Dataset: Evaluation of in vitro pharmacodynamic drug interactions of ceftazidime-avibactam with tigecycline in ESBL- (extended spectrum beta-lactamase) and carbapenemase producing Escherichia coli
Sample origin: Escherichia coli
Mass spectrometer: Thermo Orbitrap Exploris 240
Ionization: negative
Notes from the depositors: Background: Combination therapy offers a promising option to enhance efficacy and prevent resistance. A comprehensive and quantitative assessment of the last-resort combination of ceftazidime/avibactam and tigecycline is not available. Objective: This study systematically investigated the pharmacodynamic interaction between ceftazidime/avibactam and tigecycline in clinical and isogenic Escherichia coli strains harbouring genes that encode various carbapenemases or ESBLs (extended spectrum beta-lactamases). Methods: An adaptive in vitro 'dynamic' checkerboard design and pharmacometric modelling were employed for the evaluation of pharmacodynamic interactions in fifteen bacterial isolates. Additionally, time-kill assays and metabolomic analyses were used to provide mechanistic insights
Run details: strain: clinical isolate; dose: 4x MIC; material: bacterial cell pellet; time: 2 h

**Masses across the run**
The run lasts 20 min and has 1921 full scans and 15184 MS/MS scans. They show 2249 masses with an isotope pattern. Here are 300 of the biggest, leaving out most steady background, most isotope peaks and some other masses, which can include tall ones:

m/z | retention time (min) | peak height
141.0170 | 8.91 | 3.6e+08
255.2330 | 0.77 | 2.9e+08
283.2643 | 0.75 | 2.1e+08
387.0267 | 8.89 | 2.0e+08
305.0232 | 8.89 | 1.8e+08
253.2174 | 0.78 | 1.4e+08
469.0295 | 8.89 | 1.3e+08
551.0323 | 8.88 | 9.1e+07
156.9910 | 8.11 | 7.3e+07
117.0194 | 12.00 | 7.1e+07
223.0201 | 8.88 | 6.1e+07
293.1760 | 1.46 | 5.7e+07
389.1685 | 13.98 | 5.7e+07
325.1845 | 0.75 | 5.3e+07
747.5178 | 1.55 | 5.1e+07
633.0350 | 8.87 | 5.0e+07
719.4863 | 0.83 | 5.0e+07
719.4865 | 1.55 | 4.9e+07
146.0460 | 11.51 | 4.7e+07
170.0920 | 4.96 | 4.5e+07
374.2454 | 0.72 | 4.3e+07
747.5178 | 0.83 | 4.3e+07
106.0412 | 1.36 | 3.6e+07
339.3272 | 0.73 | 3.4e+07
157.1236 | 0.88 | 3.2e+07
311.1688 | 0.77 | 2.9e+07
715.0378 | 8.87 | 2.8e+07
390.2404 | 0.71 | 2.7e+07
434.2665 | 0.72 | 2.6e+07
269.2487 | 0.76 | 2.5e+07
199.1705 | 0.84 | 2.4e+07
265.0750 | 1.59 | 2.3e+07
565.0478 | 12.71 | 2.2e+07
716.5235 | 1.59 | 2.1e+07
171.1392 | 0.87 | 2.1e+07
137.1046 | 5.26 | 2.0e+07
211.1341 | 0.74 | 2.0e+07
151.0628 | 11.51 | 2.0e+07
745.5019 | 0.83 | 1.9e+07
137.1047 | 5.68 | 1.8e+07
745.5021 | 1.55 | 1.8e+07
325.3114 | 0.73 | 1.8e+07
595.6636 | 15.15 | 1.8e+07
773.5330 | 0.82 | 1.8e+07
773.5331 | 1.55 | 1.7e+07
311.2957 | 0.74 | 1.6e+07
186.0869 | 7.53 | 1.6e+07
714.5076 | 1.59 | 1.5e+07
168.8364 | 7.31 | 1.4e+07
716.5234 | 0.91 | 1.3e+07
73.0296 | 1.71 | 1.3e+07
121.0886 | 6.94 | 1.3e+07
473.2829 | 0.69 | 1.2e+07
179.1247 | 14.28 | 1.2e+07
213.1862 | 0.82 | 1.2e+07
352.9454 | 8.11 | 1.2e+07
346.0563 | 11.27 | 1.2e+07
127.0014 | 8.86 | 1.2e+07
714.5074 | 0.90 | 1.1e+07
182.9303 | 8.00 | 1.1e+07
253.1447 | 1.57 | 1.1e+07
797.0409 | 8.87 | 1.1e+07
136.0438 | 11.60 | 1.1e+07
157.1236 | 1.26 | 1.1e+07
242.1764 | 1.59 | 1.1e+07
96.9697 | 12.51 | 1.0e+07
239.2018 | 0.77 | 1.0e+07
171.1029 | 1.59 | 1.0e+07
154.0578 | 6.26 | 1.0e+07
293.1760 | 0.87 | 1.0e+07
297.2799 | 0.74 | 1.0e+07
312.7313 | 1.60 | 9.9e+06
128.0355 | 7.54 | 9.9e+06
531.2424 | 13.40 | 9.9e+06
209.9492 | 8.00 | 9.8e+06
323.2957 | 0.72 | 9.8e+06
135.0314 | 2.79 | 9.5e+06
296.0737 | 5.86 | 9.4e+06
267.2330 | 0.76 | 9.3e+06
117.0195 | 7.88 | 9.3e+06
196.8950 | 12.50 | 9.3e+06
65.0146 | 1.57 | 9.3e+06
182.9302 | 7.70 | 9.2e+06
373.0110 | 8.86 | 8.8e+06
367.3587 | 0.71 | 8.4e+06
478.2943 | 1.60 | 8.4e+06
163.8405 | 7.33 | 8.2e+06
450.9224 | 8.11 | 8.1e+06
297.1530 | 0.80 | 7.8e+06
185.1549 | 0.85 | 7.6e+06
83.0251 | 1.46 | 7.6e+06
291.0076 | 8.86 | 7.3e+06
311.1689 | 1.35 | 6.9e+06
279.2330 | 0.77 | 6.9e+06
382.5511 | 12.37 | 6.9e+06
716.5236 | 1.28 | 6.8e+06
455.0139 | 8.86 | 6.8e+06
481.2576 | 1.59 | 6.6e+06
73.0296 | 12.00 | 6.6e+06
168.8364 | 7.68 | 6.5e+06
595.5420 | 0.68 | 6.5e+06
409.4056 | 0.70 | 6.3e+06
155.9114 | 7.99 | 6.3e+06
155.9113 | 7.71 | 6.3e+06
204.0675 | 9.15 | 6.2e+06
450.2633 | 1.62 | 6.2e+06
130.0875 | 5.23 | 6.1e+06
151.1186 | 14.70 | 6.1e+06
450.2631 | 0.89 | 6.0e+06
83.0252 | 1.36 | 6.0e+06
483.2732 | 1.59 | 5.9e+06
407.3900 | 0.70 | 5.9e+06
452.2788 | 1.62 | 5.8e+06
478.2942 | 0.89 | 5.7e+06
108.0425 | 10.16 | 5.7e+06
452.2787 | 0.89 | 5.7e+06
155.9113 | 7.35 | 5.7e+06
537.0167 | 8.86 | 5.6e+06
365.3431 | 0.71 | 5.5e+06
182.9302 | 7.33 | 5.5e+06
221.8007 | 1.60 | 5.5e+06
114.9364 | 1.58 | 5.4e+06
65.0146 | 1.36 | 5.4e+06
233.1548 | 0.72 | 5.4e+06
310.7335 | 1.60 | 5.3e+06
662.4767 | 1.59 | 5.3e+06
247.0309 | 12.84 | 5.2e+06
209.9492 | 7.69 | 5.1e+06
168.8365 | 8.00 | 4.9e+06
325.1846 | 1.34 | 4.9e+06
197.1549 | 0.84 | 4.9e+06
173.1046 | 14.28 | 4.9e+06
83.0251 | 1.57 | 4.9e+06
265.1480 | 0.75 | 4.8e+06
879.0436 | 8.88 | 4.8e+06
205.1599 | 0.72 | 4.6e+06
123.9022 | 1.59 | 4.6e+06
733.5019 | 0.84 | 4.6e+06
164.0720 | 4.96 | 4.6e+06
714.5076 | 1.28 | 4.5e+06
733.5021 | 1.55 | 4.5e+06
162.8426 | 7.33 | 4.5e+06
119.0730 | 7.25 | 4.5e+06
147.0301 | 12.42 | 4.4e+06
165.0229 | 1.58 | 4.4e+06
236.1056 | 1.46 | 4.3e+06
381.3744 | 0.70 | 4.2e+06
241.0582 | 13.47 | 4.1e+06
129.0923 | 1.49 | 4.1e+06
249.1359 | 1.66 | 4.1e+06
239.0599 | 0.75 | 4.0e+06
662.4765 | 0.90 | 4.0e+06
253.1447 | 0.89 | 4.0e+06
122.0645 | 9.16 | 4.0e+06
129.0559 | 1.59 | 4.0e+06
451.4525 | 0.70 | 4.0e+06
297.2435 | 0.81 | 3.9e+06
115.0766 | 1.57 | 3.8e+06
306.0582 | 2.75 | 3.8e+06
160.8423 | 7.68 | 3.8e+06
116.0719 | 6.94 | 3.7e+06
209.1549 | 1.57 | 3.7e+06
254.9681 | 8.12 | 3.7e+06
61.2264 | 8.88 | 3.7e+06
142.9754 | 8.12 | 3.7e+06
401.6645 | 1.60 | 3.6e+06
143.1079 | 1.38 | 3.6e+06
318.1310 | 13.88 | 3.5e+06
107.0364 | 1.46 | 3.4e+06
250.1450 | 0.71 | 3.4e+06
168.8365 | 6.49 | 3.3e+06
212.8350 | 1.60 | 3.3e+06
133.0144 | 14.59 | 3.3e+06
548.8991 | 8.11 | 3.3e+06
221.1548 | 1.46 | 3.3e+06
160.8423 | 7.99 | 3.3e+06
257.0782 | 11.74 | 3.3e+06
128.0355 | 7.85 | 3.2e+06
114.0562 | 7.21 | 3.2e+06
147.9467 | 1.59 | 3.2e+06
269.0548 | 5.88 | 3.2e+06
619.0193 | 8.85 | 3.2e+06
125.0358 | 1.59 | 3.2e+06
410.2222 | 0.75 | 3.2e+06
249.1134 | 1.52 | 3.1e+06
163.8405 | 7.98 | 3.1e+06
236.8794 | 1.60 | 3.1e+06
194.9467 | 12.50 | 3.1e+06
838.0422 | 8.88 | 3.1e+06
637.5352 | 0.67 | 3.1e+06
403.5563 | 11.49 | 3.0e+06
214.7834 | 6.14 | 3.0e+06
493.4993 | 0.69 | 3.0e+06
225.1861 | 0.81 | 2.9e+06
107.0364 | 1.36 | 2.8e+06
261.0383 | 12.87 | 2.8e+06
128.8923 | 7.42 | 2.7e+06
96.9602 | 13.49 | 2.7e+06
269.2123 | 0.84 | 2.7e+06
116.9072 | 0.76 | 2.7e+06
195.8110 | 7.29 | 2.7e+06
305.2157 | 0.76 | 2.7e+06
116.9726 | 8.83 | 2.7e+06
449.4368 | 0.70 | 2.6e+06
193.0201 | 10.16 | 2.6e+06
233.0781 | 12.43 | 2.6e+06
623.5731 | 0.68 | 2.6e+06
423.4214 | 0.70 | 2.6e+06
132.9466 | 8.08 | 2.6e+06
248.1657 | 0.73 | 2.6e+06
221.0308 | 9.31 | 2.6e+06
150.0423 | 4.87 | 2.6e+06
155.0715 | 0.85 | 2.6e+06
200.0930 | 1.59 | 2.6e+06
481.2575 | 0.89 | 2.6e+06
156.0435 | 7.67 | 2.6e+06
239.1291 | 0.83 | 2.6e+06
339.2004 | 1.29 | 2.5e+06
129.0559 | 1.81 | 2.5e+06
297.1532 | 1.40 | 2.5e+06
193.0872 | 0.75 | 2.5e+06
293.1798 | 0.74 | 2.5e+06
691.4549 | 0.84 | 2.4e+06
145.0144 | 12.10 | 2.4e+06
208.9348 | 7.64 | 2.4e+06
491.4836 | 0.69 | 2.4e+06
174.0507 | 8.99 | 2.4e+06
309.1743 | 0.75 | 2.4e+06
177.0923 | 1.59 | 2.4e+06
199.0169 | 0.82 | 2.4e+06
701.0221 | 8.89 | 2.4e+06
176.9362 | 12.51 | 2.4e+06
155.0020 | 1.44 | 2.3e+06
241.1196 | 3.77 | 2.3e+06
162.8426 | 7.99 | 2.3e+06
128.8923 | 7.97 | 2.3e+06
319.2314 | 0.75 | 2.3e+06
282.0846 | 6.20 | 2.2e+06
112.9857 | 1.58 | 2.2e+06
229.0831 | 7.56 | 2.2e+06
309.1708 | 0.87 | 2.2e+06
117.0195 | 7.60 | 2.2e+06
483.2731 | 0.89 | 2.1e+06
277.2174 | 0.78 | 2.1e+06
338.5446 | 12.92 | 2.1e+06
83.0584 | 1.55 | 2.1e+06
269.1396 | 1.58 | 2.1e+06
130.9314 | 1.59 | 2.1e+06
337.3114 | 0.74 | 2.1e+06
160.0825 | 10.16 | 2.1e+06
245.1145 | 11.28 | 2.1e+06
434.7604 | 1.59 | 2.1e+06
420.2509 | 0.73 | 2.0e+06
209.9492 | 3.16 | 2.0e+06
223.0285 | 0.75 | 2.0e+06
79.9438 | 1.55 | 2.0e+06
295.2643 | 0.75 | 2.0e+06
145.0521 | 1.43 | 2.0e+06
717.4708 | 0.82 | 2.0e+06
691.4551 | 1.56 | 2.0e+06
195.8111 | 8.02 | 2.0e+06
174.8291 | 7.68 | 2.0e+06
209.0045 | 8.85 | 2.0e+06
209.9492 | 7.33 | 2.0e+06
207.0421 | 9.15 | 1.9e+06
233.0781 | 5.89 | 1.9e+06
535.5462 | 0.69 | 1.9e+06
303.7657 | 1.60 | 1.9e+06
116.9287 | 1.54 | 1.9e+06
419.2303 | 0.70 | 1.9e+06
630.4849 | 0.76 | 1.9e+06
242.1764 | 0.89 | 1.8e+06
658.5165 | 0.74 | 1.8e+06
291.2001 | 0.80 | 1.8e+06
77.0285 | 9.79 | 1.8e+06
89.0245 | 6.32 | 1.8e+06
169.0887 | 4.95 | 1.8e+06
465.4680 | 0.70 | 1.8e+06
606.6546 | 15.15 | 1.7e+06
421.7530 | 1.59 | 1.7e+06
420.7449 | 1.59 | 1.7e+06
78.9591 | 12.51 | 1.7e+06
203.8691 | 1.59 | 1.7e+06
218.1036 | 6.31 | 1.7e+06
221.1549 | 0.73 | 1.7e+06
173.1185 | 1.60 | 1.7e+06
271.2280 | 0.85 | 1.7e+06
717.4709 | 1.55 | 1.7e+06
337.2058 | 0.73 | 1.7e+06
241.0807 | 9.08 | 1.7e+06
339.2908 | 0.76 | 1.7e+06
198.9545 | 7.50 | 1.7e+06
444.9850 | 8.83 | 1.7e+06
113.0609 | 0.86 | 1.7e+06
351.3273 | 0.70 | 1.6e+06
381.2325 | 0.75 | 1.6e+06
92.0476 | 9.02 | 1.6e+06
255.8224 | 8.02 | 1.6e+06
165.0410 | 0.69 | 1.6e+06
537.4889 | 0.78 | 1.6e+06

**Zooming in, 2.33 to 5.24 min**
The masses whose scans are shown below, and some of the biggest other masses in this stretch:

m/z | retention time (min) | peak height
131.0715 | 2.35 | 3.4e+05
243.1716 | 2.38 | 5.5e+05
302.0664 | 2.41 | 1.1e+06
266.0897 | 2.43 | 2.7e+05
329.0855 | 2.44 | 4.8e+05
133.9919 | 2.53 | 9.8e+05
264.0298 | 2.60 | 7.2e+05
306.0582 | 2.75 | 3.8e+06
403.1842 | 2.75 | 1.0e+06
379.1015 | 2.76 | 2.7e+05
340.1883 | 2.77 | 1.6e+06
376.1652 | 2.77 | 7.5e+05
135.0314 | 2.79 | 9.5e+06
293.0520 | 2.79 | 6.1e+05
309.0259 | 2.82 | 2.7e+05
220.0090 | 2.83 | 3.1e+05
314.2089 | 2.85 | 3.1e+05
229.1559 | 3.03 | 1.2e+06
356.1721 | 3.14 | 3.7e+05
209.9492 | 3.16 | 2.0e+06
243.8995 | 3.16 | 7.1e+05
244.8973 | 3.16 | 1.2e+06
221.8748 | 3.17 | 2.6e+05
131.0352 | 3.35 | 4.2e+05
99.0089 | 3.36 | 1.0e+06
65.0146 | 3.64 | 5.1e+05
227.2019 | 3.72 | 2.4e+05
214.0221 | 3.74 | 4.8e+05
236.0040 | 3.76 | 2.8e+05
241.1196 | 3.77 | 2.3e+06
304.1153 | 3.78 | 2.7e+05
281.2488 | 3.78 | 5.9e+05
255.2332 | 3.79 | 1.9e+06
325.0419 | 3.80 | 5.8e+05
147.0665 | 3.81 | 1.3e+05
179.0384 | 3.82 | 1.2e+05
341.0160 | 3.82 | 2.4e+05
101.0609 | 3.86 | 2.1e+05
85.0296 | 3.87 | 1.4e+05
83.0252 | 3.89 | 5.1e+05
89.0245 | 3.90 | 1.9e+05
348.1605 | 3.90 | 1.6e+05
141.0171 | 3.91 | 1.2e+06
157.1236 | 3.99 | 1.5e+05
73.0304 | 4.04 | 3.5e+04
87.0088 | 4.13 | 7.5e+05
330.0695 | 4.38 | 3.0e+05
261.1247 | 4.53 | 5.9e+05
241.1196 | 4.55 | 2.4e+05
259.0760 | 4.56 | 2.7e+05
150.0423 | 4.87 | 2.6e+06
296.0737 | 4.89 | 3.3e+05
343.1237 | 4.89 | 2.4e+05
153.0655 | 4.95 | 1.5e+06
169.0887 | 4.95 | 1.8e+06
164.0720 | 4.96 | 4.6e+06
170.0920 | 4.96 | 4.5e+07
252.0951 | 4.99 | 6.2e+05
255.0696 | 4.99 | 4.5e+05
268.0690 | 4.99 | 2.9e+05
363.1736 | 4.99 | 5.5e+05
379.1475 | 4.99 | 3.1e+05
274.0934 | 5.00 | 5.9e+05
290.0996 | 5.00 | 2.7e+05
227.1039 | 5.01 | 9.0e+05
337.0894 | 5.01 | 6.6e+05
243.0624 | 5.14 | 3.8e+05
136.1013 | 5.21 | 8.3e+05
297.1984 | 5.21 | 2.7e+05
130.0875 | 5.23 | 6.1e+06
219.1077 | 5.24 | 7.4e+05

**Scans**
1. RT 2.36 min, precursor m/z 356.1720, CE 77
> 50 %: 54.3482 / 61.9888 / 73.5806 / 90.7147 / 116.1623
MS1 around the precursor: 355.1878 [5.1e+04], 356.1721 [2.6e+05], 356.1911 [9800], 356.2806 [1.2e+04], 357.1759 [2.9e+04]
Ion formula probably C17H26NO7-. A better scan would help confirm this. Much of the strong signal is not assigned to this ion.

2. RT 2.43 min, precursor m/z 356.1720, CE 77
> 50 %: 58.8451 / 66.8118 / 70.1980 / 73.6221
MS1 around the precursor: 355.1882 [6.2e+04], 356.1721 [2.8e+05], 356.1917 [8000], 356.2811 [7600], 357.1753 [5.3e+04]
Ion formula probably C17H26NO7-. A better scan would help confirm this. Much of the strong signal is not assigned to this ion.

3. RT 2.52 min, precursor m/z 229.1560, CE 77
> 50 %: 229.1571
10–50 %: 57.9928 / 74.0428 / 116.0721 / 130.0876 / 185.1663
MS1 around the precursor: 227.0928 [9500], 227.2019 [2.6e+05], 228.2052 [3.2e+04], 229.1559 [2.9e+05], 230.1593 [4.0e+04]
Ion C11H21N2O3-, likely [M-H]- of C11H22N2O3; structure open. Likely class: Carboxylic acids and derivatives.
Peak formulas, by exact mass: 229.1571 = C11H21N2O3- precursor | 185.1663 = C10H21N2O- (CO2 lost) | 130.0876 = C6H12NO2- (C5H9NO lost) | 116.0721 = C5H10NO2- | 57.9928 = CNO2-

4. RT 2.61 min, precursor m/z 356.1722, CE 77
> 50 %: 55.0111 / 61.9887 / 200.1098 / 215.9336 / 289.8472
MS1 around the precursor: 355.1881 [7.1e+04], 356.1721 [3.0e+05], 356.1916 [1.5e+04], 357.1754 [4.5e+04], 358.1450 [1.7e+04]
Ion formula probably C17H26NO7-. A better scan would help confirm this. Much of the strong signal is not assigned to this ion.

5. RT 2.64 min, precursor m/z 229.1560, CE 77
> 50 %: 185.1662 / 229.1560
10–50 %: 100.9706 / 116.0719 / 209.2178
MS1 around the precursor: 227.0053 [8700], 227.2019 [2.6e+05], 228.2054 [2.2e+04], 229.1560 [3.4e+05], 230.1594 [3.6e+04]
Ion C11H21N2O3-, likely [M-H]- of C11H22N2O3; structure open. Likely class: Carboxylic acids and derivatives.
Peak formulas, by exact mass: 229.1560 = C11H21N2O3- precursor | 185.1662 = C10H21N2O- (CO2 lost) | 116.0719 = C5H10NO2-

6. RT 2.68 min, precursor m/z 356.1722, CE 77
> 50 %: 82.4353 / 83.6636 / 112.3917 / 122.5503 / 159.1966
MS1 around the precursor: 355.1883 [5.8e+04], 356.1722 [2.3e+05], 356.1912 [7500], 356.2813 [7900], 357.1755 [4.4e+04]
Ion formula probably C17H26NO7-. A better scan would help confirm this. Much of the strong signal is not assigned to this ion.

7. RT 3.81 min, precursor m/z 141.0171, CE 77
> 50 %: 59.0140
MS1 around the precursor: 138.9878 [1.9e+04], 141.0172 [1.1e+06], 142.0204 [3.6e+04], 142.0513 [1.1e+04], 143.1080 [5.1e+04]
Reads as salt cluster ion (C4H6O4Na-). A better scan would help confirm this.

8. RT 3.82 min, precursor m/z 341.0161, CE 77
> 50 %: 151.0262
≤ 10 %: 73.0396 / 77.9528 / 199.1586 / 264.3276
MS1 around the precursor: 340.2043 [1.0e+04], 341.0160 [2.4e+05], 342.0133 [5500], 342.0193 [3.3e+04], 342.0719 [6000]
Candidate ion formulas, none certain: C14H13O6S2- 0.11.

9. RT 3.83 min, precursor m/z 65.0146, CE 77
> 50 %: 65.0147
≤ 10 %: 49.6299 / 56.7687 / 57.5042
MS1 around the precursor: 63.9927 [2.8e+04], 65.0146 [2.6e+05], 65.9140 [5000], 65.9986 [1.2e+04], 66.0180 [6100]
Ion formula probably C3HN2-. A better scan would help confirm this.

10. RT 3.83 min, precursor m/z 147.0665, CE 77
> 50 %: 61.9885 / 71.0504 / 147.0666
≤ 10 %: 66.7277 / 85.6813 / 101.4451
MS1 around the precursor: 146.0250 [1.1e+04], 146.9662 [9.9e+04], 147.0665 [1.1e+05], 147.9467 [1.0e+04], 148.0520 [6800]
The ion is C6H11O4-.

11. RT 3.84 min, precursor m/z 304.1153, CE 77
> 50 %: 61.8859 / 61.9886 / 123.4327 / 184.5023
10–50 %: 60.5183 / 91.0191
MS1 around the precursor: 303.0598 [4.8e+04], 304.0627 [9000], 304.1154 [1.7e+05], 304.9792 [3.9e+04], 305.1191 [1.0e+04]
Ion formula probably C11H18N3O7-. Much of the strong signal is not assigned to this ion.

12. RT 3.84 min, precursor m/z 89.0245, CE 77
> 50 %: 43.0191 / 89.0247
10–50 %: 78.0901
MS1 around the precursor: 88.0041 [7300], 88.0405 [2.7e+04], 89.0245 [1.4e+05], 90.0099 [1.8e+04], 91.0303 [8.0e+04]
The ion is C3H5O3-. A better scan would help confirm this.
Peak formulas, by exact mass: 89.0247 = C3H5O3- precursor | 43.0191 = C2H3O- (CH2O2 lost)

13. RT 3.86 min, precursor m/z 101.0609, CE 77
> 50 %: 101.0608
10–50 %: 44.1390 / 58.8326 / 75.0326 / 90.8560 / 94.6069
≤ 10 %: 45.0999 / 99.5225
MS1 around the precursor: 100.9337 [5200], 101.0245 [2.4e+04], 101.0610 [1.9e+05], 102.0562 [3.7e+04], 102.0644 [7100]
The ion is C5H9O2-. A better scan would help confirm this.

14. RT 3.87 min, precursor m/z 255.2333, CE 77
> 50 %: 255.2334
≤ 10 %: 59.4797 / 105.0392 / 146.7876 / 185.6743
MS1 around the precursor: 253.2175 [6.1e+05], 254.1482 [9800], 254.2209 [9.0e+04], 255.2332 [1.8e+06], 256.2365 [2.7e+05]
The ion is C16H31O2-. A better scan would help confirm this.

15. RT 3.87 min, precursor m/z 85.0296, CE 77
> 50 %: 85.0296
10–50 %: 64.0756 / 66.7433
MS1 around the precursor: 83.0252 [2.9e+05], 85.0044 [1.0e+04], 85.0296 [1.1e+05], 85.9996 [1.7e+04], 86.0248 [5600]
The ion is C4H5O2-. A better scan would help confirm this.

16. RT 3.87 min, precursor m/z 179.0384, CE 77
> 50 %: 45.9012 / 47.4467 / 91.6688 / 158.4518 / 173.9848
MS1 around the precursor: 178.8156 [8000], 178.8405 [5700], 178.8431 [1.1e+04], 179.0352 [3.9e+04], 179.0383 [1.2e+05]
Ion formula probably C6H11O4S-. A better scan would help confirm this. Much of the strong signal is not assigned to this ion.

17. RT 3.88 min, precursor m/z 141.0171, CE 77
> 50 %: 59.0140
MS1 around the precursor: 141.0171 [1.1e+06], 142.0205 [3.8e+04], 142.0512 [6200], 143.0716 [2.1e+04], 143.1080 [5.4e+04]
Reads as salt cluster ion (C4H6O4Na-). A better scan would help confirm this.

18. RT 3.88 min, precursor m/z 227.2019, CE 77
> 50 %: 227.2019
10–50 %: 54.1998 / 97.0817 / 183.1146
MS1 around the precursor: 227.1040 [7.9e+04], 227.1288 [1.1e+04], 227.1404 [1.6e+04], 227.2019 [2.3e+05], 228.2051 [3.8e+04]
The ion is C14H27O2-. A better scan would help confirm this.

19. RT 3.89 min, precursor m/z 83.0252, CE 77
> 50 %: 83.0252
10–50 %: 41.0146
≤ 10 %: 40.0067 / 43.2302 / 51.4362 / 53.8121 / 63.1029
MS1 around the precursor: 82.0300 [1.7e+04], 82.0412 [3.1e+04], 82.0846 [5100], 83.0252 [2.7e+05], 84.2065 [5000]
Ion C3H3N2O-, likely [M-H]- of C3H4N2O; structure open.
Candidates for C3H4N2O [M-H]-, with the chance of each: N-cyanoacetamide, CC(=O)NC#N 45% | not listed 55%

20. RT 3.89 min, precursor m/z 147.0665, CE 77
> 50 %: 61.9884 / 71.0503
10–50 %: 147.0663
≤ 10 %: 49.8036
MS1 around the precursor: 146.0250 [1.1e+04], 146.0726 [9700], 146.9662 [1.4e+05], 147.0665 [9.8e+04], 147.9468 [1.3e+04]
The ion is C6H11O4-. Much of the strong signal is not assigned to this ion. The spectrum may be mixed.

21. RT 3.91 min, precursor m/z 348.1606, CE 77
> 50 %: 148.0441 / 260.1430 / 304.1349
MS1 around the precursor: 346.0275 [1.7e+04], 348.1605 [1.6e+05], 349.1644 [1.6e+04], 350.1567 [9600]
[M-H]- of C14H27N3O5S; a weak lead is Thr-Val-Met, CSCCC(NC(=O)C(NC(=O)C(N)C(C)O)C(C)C)C(=O)O or something close to it. A better scan would help confirm this.
Peak formulas, by exact mass: 304.1349 = C12H22N3O4S- (C2H4O lost) | 148.0441 = C5H10NO2S-

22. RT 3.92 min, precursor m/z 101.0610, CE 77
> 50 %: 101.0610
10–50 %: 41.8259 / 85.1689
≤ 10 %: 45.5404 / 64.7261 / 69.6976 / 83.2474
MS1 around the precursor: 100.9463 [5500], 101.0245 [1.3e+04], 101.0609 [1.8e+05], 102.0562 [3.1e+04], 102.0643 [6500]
The ion is C5H9O2-. A better scan would help confirm this.

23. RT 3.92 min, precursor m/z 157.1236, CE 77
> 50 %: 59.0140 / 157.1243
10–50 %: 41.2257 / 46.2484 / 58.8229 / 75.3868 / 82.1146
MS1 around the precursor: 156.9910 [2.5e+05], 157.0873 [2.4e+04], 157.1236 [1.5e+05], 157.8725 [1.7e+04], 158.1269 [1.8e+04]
Ion C9H17O2-, likely [M-H]- of C9H18O2; structure open. A better scan would help confirm this. The spectrum may be mixed.
Peak formulas, by exact mass: 157.1243 = C9H17O2- precursor | 59.0140 = C2H3O2- (C7H14 lost)
Candidates for C9H18O2 [M-H]-, with the chance of each: 3,5,5-trimethyl-hexanoic acid, CC(CC(=O)O)CC(C)(C)C 16% | not listed 84%

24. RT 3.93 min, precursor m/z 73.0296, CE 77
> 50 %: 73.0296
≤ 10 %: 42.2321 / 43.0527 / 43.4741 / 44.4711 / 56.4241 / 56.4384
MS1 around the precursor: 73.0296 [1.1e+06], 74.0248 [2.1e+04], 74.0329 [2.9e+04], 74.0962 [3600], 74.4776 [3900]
The ion is C3H5O2-. A better scan would help confirm this.

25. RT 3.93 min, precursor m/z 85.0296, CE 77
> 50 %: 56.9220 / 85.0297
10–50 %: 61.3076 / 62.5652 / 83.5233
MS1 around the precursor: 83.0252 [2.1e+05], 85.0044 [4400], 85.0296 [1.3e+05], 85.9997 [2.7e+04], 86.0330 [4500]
Ion formula probably C4H5O2-. A better scan would help confirm this. Much of the strong signal is not assigned to this ion.

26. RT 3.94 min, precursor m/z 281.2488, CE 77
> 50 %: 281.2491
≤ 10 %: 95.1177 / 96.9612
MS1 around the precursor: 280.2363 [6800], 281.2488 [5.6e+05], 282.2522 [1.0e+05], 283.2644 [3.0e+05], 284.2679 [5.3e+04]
The ion is C18H33O2-. A better scan would help confirm this.

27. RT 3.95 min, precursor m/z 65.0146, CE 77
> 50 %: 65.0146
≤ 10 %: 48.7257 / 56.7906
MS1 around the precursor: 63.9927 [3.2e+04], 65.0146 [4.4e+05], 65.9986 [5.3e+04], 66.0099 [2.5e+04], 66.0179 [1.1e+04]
The ion is C3HN2-. A better scan would help confirm this.

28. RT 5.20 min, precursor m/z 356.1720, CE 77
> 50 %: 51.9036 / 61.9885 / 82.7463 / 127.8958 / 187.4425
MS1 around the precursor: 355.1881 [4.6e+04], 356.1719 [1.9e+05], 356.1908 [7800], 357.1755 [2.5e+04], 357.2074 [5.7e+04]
Ion formula probably C17H26NO7-. A better scan would help confirm this. Much of the strong signal is not assigned to this ion.

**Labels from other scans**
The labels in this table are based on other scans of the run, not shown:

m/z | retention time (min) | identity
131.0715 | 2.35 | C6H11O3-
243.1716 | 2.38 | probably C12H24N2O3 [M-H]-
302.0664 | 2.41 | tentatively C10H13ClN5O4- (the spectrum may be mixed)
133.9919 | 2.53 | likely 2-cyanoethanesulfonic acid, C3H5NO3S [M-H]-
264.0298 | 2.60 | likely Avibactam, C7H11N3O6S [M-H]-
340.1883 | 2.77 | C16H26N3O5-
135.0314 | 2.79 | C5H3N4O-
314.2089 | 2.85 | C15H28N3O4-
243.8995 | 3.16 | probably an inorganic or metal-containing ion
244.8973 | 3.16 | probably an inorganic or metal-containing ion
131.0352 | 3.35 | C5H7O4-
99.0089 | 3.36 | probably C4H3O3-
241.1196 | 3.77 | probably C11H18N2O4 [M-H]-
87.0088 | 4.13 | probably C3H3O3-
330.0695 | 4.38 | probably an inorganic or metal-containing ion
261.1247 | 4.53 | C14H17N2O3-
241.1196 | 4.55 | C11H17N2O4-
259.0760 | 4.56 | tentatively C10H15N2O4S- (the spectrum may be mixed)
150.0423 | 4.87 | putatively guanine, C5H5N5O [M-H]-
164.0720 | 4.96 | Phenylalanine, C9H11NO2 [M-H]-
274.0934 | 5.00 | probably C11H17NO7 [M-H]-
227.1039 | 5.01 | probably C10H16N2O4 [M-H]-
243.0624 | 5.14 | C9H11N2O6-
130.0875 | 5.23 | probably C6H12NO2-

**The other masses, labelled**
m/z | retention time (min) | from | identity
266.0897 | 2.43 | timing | probably [M-H]- of the molecule that gives 302.0664 (tentatively C10H13N5O4)
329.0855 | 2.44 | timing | probably [M+NO3]- of the molecule that gives 302.0664 (tentatively C10H13N5O4)
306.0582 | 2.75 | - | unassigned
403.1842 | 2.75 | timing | probably [M+NO3]- of the molecule that gives 340.1883 (C16H27N3O5)
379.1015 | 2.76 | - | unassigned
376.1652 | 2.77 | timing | probably [M+Cl]- of the molecule that gives 340.1883 (C16H27N3O5)
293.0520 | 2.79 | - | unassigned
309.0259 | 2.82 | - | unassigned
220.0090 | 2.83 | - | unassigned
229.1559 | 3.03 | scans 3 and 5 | probably C11H22N2O3 [M-H]-
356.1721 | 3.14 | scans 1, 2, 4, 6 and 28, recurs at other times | tentatively C17H26NO7- (the spectrum may be mixed) (perhaps background, or a peak's tail)
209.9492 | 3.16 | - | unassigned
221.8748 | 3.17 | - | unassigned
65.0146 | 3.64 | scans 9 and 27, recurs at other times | tentatively C3HN2- (perhaps background, or a peak's tail)
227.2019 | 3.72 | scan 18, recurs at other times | probably C14H27O2- (perhaps background, or a peak's tail)
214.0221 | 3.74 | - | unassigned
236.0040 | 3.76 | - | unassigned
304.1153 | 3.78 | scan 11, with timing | probably [M+NO3]- of the molecule that gives 241.1196 (C11H18N2O4)
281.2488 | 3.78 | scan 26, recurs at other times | probably C18H33O2- (perhaps background, or a peak's tail)
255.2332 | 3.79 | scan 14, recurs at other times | probably C16H31O2- (perhaps background, or a peak's tail)
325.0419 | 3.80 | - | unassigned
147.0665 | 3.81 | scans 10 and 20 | probably C6H11O4-
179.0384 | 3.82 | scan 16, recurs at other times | tentatively C6H11O4S- (the spectrum may be mixed) (perhaps background, or a peak's tail)
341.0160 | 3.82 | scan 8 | unassigned
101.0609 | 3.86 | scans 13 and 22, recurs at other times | probably C5H9O2- (perhaps background, or a peak's tail)
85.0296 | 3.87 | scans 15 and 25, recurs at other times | probably C4H5O2- (perhaps background, or a peak's tail)
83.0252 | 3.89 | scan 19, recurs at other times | probably C3H4N2O [M-H]- (perhaps background, or a peak's tail)
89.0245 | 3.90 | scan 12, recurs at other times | probably C3H5O3- (perhaps background, or a peak's tail)
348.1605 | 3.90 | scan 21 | tentatively Thr-Val-Met or an isomer, C14H27N3O5S [M-H]-
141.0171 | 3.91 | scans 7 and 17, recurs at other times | probably a salt cluster ion (perhaps background, or a peak's tail)
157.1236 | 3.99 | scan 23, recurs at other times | probably C9H18O2 [M-H]- (the spectrum may be mixed) (perhaps background, or a peak's tail)
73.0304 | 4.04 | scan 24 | probably C3H5O2-
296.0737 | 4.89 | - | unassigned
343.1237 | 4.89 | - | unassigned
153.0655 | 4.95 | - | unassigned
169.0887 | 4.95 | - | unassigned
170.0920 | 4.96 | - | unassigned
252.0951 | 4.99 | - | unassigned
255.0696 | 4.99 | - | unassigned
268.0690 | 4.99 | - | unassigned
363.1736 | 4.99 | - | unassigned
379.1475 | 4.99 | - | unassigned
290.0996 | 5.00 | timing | probably [M+NO3]- of the molecule that gives 227.1039 (C10H16N2O4)
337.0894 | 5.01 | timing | probably [M+NO3]- of the molecule that gives 274.0934 (C11H17NO7)
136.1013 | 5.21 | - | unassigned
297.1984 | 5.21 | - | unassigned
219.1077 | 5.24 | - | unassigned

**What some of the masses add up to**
- At 2.41 min, 3 masses probably come from one molecule, C10H13N5O4: 302.0664 [M+Cl]-, 266.0897 [M-H]- and 329.0855 [M+NO3]-.
- At 2.77 min, 3 masses probably come from one molecule, C16H27N3O5: 340.1883 [M-H]-, 376.1652 [M+Cl]- and 403.1842 [M+NO3]-.
- At 3.77 min, 2 masses probably come from one molecule, C11H18N2O4: 241.1196 [M-H]- and 304.1153 [M+NO3]-.
- At 5.00 min, 2 masses probably come from one molecule, C11H17NO7: 274.0934 [M-H]- and 337.0894 [M+NO3]-.
- At 5.01 min, 2 masses probably come from one molecule, C10H16N2O4: 227.1039 [M-H]- and 290.0996 [M+NO3]-.